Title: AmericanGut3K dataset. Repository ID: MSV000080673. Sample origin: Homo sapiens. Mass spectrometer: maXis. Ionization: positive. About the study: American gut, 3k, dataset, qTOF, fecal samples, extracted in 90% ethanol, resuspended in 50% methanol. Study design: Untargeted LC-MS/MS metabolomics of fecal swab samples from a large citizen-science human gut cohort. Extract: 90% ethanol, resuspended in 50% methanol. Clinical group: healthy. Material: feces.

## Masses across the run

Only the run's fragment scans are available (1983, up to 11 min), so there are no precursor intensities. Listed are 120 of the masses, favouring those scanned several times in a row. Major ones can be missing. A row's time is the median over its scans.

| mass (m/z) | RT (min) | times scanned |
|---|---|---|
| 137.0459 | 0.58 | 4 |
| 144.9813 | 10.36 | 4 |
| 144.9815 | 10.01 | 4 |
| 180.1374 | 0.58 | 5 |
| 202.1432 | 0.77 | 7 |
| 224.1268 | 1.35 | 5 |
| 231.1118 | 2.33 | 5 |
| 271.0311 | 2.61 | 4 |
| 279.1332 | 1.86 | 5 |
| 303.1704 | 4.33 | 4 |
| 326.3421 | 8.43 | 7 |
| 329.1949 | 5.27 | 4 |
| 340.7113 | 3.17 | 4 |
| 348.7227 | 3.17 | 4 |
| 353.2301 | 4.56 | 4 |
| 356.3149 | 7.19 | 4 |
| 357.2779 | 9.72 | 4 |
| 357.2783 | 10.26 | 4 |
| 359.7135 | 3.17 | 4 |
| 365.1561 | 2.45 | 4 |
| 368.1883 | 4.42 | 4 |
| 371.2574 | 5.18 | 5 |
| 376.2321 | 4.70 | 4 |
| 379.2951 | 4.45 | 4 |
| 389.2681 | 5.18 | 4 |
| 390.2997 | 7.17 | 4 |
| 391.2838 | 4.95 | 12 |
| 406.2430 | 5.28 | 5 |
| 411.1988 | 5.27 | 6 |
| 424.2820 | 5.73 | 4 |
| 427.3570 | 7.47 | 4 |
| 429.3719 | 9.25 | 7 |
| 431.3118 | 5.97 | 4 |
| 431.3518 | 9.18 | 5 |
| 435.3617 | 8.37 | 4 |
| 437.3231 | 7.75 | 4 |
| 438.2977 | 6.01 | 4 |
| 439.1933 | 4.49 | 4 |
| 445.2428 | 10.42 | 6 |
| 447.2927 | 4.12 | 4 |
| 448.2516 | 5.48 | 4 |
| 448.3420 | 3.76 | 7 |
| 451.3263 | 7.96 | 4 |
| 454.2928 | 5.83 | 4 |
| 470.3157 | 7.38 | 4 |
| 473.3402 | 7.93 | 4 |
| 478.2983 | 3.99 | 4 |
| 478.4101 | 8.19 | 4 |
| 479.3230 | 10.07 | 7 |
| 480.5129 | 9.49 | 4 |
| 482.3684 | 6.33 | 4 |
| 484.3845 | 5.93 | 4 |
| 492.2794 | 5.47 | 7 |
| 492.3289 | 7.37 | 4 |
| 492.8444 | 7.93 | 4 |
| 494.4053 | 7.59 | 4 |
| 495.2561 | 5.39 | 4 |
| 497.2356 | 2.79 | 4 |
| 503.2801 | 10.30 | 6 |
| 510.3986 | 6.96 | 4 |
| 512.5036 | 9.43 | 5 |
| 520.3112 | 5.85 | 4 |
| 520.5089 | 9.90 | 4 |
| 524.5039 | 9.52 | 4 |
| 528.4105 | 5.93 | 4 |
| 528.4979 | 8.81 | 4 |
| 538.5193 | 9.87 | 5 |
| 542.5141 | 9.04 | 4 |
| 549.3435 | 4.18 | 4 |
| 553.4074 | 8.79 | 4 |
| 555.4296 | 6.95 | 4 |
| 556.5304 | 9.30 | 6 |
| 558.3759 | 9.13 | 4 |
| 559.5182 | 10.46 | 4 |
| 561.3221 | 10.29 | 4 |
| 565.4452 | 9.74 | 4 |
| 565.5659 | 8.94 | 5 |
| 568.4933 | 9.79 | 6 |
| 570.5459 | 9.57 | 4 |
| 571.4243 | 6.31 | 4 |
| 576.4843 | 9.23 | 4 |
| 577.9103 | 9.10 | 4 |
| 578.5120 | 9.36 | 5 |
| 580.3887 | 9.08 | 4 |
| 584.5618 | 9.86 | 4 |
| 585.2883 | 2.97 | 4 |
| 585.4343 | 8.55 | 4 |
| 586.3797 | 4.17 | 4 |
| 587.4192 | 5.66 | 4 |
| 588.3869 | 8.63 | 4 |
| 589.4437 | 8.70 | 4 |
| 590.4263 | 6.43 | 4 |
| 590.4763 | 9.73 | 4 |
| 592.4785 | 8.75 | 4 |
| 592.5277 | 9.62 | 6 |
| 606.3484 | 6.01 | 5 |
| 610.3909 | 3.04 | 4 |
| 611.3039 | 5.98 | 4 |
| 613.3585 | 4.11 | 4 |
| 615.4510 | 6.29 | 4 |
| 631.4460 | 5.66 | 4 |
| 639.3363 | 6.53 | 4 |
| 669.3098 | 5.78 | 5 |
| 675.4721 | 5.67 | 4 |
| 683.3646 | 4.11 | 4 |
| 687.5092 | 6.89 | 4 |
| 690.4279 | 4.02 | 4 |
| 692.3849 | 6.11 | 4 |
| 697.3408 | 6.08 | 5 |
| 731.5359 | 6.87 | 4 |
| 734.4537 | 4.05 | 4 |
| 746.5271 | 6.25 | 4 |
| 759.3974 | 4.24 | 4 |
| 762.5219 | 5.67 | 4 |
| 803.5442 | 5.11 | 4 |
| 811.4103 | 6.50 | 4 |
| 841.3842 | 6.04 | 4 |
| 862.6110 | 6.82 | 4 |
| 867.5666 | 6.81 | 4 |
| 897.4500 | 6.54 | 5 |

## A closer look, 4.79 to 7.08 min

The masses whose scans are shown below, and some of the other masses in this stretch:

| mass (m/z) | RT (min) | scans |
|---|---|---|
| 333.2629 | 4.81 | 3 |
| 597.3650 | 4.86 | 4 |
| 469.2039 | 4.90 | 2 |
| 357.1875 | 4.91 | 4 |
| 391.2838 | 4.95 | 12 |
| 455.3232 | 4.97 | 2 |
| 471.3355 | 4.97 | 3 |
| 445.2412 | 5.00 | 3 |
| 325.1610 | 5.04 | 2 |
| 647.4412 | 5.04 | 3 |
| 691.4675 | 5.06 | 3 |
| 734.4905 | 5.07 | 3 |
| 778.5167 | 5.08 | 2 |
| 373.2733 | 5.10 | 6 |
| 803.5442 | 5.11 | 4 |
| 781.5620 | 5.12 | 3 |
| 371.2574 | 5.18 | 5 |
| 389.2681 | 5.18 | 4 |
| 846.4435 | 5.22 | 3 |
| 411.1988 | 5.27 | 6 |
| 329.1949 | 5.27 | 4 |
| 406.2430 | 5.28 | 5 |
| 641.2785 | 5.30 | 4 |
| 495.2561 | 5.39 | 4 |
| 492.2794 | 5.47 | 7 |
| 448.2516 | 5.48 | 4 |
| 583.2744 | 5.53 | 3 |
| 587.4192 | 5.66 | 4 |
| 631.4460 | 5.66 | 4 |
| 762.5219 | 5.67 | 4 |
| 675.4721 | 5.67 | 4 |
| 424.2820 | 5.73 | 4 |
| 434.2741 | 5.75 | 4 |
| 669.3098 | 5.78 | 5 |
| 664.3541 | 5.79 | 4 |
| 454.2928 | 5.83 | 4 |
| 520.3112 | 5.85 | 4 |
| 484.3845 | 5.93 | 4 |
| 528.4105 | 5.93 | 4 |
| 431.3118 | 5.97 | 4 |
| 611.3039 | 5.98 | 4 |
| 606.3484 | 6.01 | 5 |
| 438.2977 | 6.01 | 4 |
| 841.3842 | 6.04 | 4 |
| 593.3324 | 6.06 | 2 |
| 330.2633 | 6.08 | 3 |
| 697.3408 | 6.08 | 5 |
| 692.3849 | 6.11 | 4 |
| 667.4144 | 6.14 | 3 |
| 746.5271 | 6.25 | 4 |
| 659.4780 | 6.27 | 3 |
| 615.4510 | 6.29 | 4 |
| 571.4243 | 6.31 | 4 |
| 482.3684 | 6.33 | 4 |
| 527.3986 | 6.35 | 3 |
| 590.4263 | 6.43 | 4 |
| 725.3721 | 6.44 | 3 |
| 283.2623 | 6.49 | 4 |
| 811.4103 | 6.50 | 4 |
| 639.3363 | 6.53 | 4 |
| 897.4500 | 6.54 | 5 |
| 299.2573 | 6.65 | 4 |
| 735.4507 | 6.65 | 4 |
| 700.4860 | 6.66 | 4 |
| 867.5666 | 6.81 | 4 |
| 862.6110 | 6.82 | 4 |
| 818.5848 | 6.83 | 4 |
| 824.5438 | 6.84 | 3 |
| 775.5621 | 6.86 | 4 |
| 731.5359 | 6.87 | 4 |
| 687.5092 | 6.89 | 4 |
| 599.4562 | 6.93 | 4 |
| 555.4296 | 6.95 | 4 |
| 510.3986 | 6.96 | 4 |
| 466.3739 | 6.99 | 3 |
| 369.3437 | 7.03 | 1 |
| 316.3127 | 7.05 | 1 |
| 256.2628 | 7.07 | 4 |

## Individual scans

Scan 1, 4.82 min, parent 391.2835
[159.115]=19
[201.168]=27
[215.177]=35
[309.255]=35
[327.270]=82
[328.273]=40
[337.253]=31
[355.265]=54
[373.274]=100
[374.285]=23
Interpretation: The ion is C24H39O4+. This scan alone may not settle the call.

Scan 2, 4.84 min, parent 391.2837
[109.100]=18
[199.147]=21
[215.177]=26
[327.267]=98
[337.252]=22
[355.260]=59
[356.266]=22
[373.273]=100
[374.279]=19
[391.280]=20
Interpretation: The ion is C24H39O4+. (p = 1.00). Likely class: Steroids and steroid derivatives.
Assigned peaks:
- 391.280: C24H39O4+ precursor
- 374.279: C24H38O3+•
- 373.273: C24H37O3+
- 355.260: C24H35O2+
- 337.252: C24H33O+
- 327.267: C23H35O+
- 215.177: C16H23+
- 199.147: C15H19+
- 109.100: C8H13+

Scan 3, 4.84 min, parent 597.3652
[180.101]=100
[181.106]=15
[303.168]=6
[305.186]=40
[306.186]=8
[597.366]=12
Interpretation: Likely Stercobilinogen, CCC1C(=O)NC(Cc2[nH]c(Cc3[nH]c(CC4NC(=O)C(C)C4CC)c(C)c3CCC(=O)O)c(CCC(=O)O)c2C)C1C (C33H48N4O6, [M+H]+). (p = 0.72). Likely class: Tetrapyrroles and derivatives.
Assigned peaks:
- 597.366: C33H49N4O6+ precursor
- 306.186: C21H24NO+
- 305.186: C17H25N2O3+
- 303.168: C17H23N2O3+
- 180.101: C10H14NO2+
Candidates for C33H48N4O6 [M+H]+, with the chance of each:
- Stercobilinogen, CCC1C(=O)NC(Cc2[nH]c(Cc3[nH]c(CC4NC(=O)C(C)C4CC)c(C)c3CCC(=O)O)c(CCC(=O)O)c2C)C1C (0.72)
- none of these (0.28)

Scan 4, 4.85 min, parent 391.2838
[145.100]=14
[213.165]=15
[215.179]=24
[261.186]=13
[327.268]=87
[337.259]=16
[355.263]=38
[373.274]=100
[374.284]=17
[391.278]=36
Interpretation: Ion C24H39O4+, likely [M+H]+ of C24H38O4; structure open. (p = 0.85). Likely class: Steroids and steroid derivatives.
Assigned peaks:
- 391.278: C24H39O4+ precursor
- 373.274: C24H37O3+
- 355.263: C24H35O2+
- 327.268: C23H35O+
- 215.179: C16H23+
- 145.100: C11H13+

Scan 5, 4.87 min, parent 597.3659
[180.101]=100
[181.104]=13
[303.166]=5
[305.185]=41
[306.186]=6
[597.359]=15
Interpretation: Likely Stercobilinogen, CCC1C(=O)NC(Cc2[nH]c(Cc3[nH]c(CC4NC(=O)C(C)C4CC)c(C)c3CCC(=O)O)c(CCC(=O)O)c2C)C1C (C33H48N4O6, [M+H]+). (p = 0.72). Likely class: Tetrapyrroles and derivatives.
Assigned peaks:
- 597.359: C33H49N4O6+ precursor
- 305.185: C17H25N2O3+
- 303.166: C12H23N4O5+
- 180.101: C10H14NO2+
Candidates for C33H48N4O6 [M+H]+, with the chance of each:
- Stercobilinogen, CCC1C(=O)NC(Cc2[nH]c(Cc3[nH]c(CC4NC(=O)C(C)C4CC)c(C)c3CCC(=O)O)c(CCC(=O)O)c2C)C1C (0.72)
- none of these (0.28)

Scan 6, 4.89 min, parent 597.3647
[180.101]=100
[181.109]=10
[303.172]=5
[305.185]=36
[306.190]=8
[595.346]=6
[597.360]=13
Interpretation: Likely Stercobilinogen, CCC1C(=O)NC(Cc2[nH]c(Cc3[nH]c(CC4NC(=O)C(C)C4CC)c(C)c3CCC(=O)O)c(CCC(=O)O)c2C)C1C (C33H48N4O6, [M+H]+). (p = 0.71). Likely class: Tetrapyrroles and derivatives.
Assigned peaks:
- 597.360: C33H49N4O6+ precursor
- 305.185: C17H25N2O3+
- 303.172: C22H23O+
- 180.101: C10H14NO2+
Candidates for C33H48N4O6 [M+H]+, with the chance of each:
- Stercobilinogen, CCC1C(=O)NC(Cc2[nH]c(Cc3[nH]c(CC4NC(=O)C(C)C4CC)c(C)c3CCC(=O)O)c(CCC(=O)O)c2C)C1C (0.71)
- none of these (0.29)

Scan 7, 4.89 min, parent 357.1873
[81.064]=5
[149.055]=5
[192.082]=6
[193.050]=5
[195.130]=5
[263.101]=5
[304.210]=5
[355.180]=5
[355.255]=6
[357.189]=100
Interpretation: Ion formula probably C16H30NaO7+. Possibly formed in the source.

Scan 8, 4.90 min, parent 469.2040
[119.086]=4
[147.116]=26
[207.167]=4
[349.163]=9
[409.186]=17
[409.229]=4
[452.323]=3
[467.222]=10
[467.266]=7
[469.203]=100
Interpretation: Ion formula probably C21H34NaO10+. (p = 0.81).
Assigned peaks:
- 469.203: C21H34NaO10+ precursor
- 409.186: C21H29O8+
- 349.163: C19H25O6+
- 147.116: C11H15+

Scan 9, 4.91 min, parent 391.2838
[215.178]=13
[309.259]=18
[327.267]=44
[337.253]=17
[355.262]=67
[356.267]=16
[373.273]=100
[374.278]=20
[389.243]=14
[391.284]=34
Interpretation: Level 3: C24H38O4 | [M+H]+ | 12-Ketolithocholic acid or isomer | CC(CCC(=O)O)C1CCC2C3CCC4CC(O)CCC4(C)C3CC(=O)C12C. (Lipids and lipid-like molecules / Steroids and steroid derivatives).
Assigned peaks:
- 391.284: C24H39O4+ precursor
- 373.273: C24H37O3+
- 355.262: C24H35O2+
- 337.253: C24H33O+
- 327.267: C23H35O+
- 215.178: C16H23+

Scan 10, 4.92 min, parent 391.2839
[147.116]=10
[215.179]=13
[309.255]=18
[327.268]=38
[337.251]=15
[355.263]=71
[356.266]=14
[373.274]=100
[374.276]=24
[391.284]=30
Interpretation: [M+H]+ of C24H38O4; best candidate, uncertain: 12-Ketolithocholic acid, CC(CCC(=O)O)C1CCC2C3CCC4CC(O)CCC4(C)C3CC(=O)C12C. (p = 0.59). Likely class: Steroids and steroid derivatives.
Assigned peaks:
- 391.284: C24H39O4+ precursor
- 373.274: C24H37O3+
- 355.263: C24H35O2+
- 337.251: C24H33O+
- 327.268: C23H35O+
- 309.255: C23H33+
- 215.179: C16H23+
- 147.116: C11H15+
Candidates for C24H38O4 [M+H]+, with the chance of each:
- 12-Ketolithocholic acid, CC(CCC(=O)O)C1CCC2C3CCC4CC(O)CCC4(C)C3CC(=O)C12C (0.59)
- CC(CCC(=O)O)C1CCC2C3CCC4CCCCC4(C)C3C(=O)C(O)C12C (0.07)
- 3beta-Hydroxy-11-oxo-5beta-cholan-24-oic Acid, CC(CCC(=O)O)C1CCC2C3CCC4CC(O)CCC4(C)C3C(=O)CC12C (0.04)
- 3a,7k-chenodeoxy-cholic-acid, CC(CCC(=O)O)C1CCC2C3C(=O)CC4CC(O)CCC4(C)C3CCC12C (0.04)
- 7beta-Hydroxy-12-oxo-5beta-cholan-24-oic Acid, CC(CCC(=O)O)C1CCC2C3C(O)CC4CCCCC4(C)C3CC(=O)C12C (0.04)
- none of these (0.22)

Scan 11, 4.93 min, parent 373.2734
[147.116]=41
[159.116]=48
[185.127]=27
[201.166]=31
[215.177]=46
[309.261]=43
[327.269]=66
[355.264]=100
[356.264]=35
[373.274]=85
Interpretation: The ion is C24H37O3+.

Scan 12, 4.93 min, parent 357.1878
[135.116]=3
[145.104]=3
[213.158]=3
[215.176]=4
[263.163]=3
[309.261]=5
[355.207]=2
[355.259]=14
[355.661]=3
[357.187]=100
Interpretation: Ion formula probably C16H30NaO7+. Possibly formed in the source.

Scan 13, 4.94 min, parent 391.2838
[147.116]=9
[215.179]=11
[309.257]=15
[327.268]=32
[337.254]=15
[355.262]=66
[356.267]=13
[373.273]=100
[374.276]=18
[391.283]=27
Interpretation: [M+H]+ of C24H38O4; best candidate, uncertain: 12-Ketolithocholic acid, CC(CCC(=O)O)C1CCC2C3CCC4CC(O)CCC4(C)C3CC(=O)C12C. (p = 0.59). Likely class: Steroids and steroid derivatives.
Assigned peaks:
- 391.283: C24H39O4+ precursor
- 373.273: C24H37O3+
- 355.262: C24H35O2+
- 327.268: C23H35O+
- 309.257: C23H33+
- 215.179: C16H23+
- 147.116: C11H15+
Candidates for C24H38O4 [M+H]+, with the chance of each:
- 12-Ketolithocholic acid, CC(CCC(=O)O)C1CCC2C3CCC4CC(O)CCC4(C)C3CC(=O)C12C (0.59)
- CC(CCC(=O)O)C1CCC2C3CCC4CCCCC4(C)C3C(=O)C(O)C12C (0.07)
- 3beta-Hydroxy-11-oxo-5beta-cholan-24-oic Acid, CC(CCC(=O)O)C1CCC2C3CCC4CC(O)CCC4(C)C3C(=O)CC12C (0.04)
- 3a,7k-chenodeoxy-cholic-acid, CC(CCC(=O)O)C1CCC2C3C(=O)CC4CC(O)CCC4(C)C3CCC12C (0.04)
- 7beta-Hydroxy-12-oxo-5beta-cholan-24-oic Acid, CC(CCC(=O)O)C1CCC2C3C(O)CC4CCCCC4(C)C3CC(=O)C12C (0.04)
- none of these (0.22)

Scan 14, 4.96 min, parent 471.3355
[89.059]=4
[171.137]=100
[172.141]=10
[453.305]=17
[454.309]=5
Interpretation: Tentative formulas, best first: C24H47N4O3S+ 0.18.

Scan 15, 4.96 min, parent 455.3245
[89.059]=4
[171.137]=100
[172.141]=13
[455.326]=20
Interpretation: Tentative formulas, best first: C28H43N2O3+ 0.29; C21H48N2O6P+ 0.21.

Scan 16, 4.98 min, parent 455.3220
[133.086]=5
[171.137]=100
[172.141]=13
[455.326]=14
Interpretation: Tentative formulas, best first: C22H47O9+ 0.55. The first would be C22H46O9 as [M+H]+. If C22H47O9+: assigned ions: 171.137 C10H19O2+, 133.086 C6H13O3+.

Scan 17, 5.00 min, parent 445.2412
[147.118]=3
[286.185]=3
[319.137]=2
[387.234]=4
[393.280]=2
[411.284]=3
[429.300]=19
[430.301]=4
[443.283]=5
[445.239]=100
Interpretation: Ion formula probably C20H38NaO9+. This scan alone may not settle the call.

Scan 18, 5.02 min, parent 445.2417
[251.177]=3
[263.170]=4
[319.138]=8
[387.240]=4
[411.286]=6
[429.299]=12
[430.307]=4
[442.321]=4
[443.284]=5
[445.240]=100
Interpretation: Ion formula probably C20H38NaO9+. This scan alone may not settle the call.

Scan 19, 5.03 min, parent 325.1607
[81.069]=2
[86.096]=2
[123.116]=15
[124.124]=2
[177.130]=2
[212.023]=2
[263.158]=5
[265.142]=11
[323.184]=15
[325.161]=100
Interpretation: Fragments with one fitting formula: 123.116 C9H15+, 86.096 C5H12N+, 81.069 C6H9+.

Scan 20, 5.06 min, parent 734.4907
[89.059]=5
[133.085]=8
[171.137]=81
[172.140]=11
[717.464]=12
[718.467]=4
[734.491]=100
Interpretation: Likely CCCCCCCC(=O)OCCOCCOCCOCCOCCOCCOCCOCCOCCOCCOCCOCCOCCO (C34H68O15, [M+NH4]+). (p = 0.74). Likely class: Fatty Acyls.
Assigned peaks:
- 734.491: C34H72NO15+ precursor
- 717.464: C34H69O15+
- 171.137: C10H19O2+ (*CCOC(=O)CCCCCCC)
- 133.085: C6H13O3+ (*CCOCCOCCO)
- 89.059: C4H9O2+ (*CCOCCO)
Candidates for C34H68O15 [M+NH4]+, with the chance of each:
- CCCCCCCC(=O)OCCOCCOCCOCCOCCOCCOCCOCCOCCOCCOCCOCCOCCO (0.74)
- CCCCC(CC)C(=O)OCCOCCOCCOCCOCCOCCOCCOCCOCCOCCOCCOCCOCCO (0.04)
- none of these (0.22)

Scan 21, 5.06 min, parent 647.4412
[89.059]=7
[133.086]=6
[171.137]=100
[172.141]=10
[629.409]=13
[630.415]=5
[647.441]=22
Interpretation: Fragments with one fitting formula: 133.086 C6H13O3+, 89.059 C4H9O2+.

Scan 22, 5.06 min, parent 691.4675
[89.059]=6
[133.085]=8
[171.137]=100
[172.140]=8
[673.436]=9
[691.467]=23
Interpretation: Ion formula probably C32H68NO14+. What was isolated is the M+1 isotope of that ion. (p = 0.70)

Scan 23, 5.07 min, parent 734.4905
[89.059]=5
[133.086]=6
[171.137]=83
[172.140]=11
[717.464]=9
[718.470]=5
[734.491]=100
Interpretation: Likely CCCCCCCC(=O)OCCOCCOCCOCCOCCOCCOCCOCCOCCOCCOCCOCCOCCO (C34H68O15, [M+NH4]+). (p = 0.74). Likely class: Fatty Acyls.
Assigned peaks:
- 734.491: C34H72NO15+ precursor
- 717.464: C34H69O15+
- 171.137: C10H19O2+ (*CCOC(=O)CCCCCCC)
- 133.086: C6H13O3+ (*CCOCCOCCO)
- 89.059: C4H9O2+ (*CCOCCO)
Candidates for C34H68O15 [M+NH4]+, with the chance of each:
- CCCCCCCC(=O)OCCOCCOCCOCCOCCOCCOCCOCCOCCOCCOCCOCCOCCO (0.74)
- CCCCC(CC)C(=O)OCCOCCOCCOCCOCCOCCOCCOCCOCCOCCOCCOCCOCCO (0.04)
- none of these (0.22)

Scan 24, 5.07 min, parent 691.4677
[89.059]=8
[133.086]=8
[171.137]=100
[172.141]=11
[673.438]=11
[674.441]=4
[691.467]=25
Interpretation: [M+NH4]+ of C32H64O14; best candidate, uncertain: CCCCCCCC(=O)OCCOCCOCCOCCOCCOCCOCCOCCOCCOCCOCCOCCO. What was isolated is the M+1 isotope of that ion. (p = 0.51)

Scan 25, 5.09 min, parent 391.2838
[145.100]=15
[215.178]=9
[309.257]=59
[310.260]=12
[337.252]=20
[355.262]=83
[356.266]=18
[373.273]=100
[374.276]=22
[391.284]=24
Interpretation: C24H38O4, seen as [M+H]+. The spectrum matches 12-Ketolithocholic acid, CC(CCC(=O)O)C1CCC2C3CCC4CC(O)CCC4(C)C3CC(=O)C12C (MSI level 2). Class: Lipids and lipid-like molecules > Steroids and steroid derivatives.
Assigned peaks:
- 391.284: C24H39O4+ precursor
- 373.273: C24H37O3+
- 355.262: C24H35O2+
- 337.252: C24H33O+
- 309.257: C23H33+
- 215.178: C16H23+
- 145.100: C11H13+

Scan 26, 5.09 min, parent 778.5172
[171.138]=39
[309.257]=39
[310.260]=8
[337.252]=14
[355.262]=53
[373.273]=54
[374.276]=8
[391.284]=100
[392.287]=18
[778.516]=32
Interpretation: [M+NH4]+ of C36H72O16; best candidate, uncertain: CCCCCCCC(=O)OCCOCCOCCOCCOCCOCCOCCOCCOCCOCCOCCOCCOCCOCCO. (p = 0.66). Likely class: Fatty Acyls.
Assigned peaks:
- 778.516: C36H76NO16+ precursor
- 391.284: C24H39O4+
- 373.273: C24H37O3+
- 355.262: C24H35O2+
- 337.252: C24H33O+
- 309.257: C23H33+
- 171.138: C10H19O2+
Candidates for C36H72O16 [M+NH4]+, with the chance of each:
- CCCCCCCC(=O)OCCOCCOCCOCCOCCOCCOCCOCCOCCOCCOCCOCCOCCOCCO (0.66)
- CCCCC(CC)C(=O)OCCOCCOCCOCCOCCOCCOCCOCCOCCOCCOCCOCCOCCOCCO (0.04)
- none of these (0.30)

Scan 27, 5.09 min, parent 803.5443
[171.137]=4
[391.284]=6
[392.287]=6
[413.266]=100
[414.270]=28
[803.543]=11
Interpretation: The ion is C48H76NaO8+. (p = 1.00). Likely class: Steroids and steroid derivatives.
Assigned peaks:
- 803.543: C48H76NaO8+ precursor
- 391.284: C24H39O4+
- 171.137: C10H19O2+

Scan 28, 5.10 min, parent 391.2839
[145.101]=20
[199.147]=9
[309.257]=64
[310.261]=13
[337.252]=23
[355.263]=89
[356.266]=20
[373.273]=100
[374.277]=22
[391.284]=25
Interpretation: 12-Ketolithocholic acid, C24H38O4, [M+H]+, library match (level 2). SMILES C1CC2C3CCC4CC(O)CCC4(C)C3CC(=O)C2(C)C1C(C)CCC(=O)O. Compound class: Lipids and lipid-like molecules / Steroids and steroid derivatives.
Assigned peaks:
- 391.284: C24H39O4+ precursor
- 373.273: C24H37O3+
- 355.263: C24H35O2+
- 337.252: C24H33O+
- 309.257: C23H33+
- 199.147: C15H19+
- 145.101: C11H13+

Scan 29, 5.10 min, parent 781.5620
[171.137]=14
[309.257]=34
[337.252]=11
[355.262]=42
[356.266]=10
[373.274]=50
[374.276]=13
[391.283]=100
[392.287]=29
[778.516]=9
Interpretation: The ion is C48H77O8+. (p = 1.00). Likely class: Steroids and steroid derivatives.
Assigned peaks:
- 391.283: C24H39O4+
- 373.274: C24H37O3+
- 355.262: C24H35O2+
- 337.252: C24H33O+
- 309.257: C23H33+
- 171.137: C10H19O2+

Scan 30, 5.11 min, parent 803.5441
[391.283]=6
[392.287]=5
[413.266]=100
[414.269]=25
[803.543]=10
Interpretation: The ion is C48H76NaO8+. (p = 1.00) Likely class: Steroids and steroid derivatives.

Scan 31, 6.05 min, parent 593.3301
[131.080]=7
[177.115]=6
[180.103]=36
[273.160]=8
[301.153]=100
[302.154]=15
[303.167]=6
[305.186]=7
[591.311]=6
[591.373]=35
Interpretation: Ion formula probably C33H45N4O6+. This scan alone may not settle the call. (p = 0.90).
Assigned peaks:
- 305.186: C17H25N2O3+
- 303.167: C17H23N2O3+
- 301.153: C17H21N2O3+
- 273.160: C16H21N2O2+
- 131.080: C5H11N2O2+

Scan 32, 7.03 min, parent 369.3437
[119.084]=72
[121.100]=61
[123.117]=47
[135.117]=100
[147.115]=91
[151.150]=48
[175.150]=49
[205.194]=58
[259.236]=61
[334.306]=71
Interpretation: Mass differences fit H2O + NH3 to 334.306. Fragments with one fitting formula: 135.117 C10H15+, 121.100 C9H13+.

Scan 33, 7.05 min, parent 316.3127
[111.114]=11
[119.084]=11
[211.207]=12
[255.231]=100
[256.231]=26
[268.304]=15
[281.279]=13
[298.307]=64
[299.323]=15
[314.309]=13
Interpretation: No confident match or formula.

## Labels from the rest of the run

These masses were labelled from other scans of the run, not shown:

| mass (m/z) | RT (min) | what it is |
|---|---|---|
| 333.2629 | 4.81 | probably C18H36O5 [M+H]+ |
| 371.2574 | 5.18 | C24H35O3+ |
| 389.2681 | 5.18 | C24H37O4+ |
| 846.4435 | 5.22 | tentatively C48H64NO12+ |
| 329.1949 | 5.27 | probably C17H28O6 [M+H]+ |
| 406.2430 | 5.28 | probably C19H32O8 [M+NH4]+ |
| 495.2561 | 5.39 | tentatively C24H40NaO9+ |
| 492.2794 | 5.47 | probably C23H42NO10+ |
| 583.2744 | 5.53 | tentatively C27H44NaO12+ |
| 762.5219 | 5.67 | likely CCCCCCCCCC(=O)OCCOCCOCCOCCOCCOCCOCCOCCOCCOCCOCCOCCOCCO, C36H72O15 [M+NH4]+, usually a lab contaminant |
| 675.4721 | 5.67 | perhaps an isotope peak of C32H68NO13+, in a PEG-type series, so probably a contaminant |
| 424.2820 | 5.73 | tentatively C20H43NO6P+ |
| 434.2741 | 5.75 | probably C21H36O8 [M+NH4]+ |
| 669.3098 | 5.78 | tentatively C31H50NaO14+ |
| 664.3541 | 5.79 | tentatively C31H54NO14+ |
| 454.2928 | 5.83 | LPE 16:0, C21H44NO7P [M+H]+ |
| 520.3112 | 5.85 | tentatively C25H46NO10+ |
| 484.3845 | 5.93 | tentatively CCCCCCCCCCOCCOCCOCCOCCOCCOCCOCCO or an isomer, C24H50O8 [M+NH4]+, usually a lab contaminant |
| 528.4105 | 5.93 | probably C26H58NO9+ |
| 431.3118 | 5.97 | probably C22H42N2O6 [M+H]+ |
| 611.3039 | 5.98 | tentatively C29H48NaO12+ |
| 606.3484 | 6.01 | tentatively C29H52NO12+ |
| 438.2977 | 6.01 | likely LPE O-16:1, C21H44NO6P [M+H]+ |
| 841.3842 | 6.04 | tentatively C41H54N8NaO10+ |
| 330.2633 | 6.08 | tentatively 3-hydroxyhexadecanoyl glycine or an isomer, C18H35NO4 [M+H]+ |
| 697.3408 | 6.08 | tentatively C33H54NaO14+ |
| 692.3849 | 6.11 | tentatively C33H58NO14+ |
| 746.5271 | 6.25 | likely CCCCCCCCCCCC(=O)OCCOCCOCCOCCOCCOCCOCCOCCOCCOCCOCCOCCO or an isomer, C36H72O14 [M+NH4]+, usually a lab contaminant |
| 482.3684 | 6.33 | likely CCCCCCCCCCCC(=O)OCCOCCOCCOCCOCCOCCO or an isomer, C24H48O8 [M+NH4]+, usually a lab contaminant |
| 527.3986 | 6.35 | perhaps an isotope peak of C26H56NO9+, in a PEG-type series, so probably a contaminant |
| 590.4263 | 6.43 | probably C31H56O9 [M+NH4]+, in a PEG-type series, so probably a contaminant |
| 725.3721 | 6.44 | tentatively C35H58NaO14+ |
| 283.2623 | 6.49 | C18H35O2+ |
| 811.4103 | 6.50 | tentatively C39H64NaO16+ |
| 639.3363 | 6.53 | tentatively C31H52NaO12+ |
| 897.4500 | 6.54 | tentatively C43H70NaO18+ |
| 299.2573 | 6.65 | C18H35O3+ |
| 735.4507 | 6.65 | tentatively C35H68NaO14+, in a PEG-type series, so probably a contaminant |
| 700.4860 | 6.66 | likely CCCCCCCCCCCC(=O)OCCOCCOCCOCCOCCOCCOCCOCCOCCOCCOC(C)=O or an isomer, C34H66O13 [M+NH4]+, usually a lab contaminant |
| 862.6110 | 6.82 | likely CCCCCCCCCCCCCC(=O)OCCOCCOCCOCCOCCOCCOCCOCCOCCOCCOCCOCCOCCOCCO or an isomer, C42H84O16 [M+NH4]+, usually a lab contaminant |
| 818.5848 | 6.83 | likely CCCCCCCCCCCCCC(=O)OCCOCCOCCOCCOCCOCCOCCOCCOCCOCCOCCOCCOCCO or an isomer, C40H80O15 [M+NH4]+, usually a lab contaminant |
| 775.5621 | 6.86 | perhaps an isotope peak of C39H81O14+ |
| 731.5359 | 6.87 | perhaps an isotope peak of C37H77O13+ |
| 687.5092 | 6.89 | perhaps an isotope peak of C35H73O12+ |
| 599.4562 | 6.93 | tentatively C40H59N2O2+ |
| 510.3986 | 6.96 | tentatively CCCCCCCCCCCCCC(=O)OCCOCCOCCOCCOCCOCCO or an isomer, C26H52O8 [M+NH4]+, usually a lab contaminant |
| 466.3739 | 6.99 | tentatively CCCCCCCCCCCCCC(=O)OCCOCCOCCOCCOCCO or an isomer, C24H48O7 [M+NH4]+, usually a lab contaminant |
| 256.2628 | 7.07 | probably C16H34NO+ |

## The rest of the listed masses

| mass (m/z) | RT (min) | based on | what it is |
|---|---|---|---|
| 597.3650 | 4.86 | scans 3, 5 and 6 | likely Stercobilinogen, C33H48N4O6 [M+H]+ |
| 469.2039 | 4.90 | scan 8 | tentatively C21H34NaO10+ |
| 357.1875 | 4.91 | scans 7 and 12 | tentatively C16H30NaO7+ |
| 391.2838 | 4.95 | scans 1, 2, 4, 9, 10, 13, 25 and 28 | putatively 12-Ketolithocholic acid, C24H38O4 [M+H]+ |
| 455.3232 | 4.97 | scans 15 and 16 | unlabelled |
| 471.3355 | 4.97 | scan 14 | unlabelled |
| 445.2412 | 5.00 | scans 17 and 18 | tentatively C20H38NaO9+ |
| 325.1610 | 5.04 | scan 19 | unlabelled |
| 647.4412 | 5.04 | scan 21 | unlabelled |
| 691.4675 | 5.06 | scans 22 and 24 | perhaps an isotope peak of C32H68NO14+ |
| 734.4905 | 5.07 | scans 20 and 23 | likely CCCCCCCC(=O)OCCOCCOCCOCCOCCOCCOCCOCCOCCOCCOCCOCCOCCO, C34H68O15 [M+NH4]+, usually a lab contaminant |
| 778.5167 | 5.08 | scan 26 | tentatively CCCCCCCC(=O)OCCOCCOCCOCCOCCOCCOCCOCCOCCOCCOCCOCCOCCOCCO, C36H72O16 [M+NH4]+, usually a lab contaminant |
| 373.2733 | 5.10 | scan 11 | probably C24H37O3+ |
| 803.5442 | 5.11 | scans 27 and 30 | C48H76NaO8+ |
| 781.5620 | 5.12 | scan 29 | C48H77O8+ |
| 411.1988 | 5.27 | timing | probably [M+Na]+ of the molecule that gives 406.2430 (C19H32O8) |
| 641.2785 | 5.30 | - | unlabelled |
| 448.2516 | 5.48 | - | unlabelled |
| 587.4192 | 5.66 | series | probably an ethoxylated polymer, one of a series 44.026 Da apart in neutral mass |
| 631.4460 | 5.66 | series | probably an ethoxylated polymer, one of a series 44.026 Da apart in neutral mass |
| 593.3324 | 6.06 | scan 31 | tentatively C33H45N4O6+ |
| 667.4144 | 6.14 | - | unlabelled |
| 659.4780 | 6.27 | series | probably an ethoxylated polymer, one of a series 44.026 Da apart in neutral mass |
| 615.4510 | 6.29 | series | probably an ethoxylated polymer, one of a series 44.026 Da apart in neutral mass |
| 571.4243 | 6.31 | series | probably an ethoxylated polymer, one of a series 44.026 Da apart in neutral mass |
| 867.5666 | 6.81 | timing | probably [M+Na]+ of the molecule that gives 862.6110 (C42H84O16), usually a lab contaminant |
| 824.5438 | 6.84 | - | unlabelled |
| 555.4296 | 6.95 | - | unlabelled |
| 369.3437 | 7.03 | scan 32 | unlabelled |
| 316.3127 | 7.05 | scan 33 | unlabelled |

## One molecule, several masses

- At 5.28 min, 2 masses probably come from one molecule, C19H32O8: 406.2430 [M+NH4]+ and 411.1988 [M+Na]+.
- At 6.82 min, 2 masses probably come from one molecule, likely CCCCCCCCCCCCCC(=O)OCCOCCOCCOCCOCCOCCOCCOCCOCCOCCOCCOCCOCCOCCO or an isomer (C42H84O16), usually a lab contaminant: 862.6110 [M+NH4]+ and 867.5666 [M+Na]+.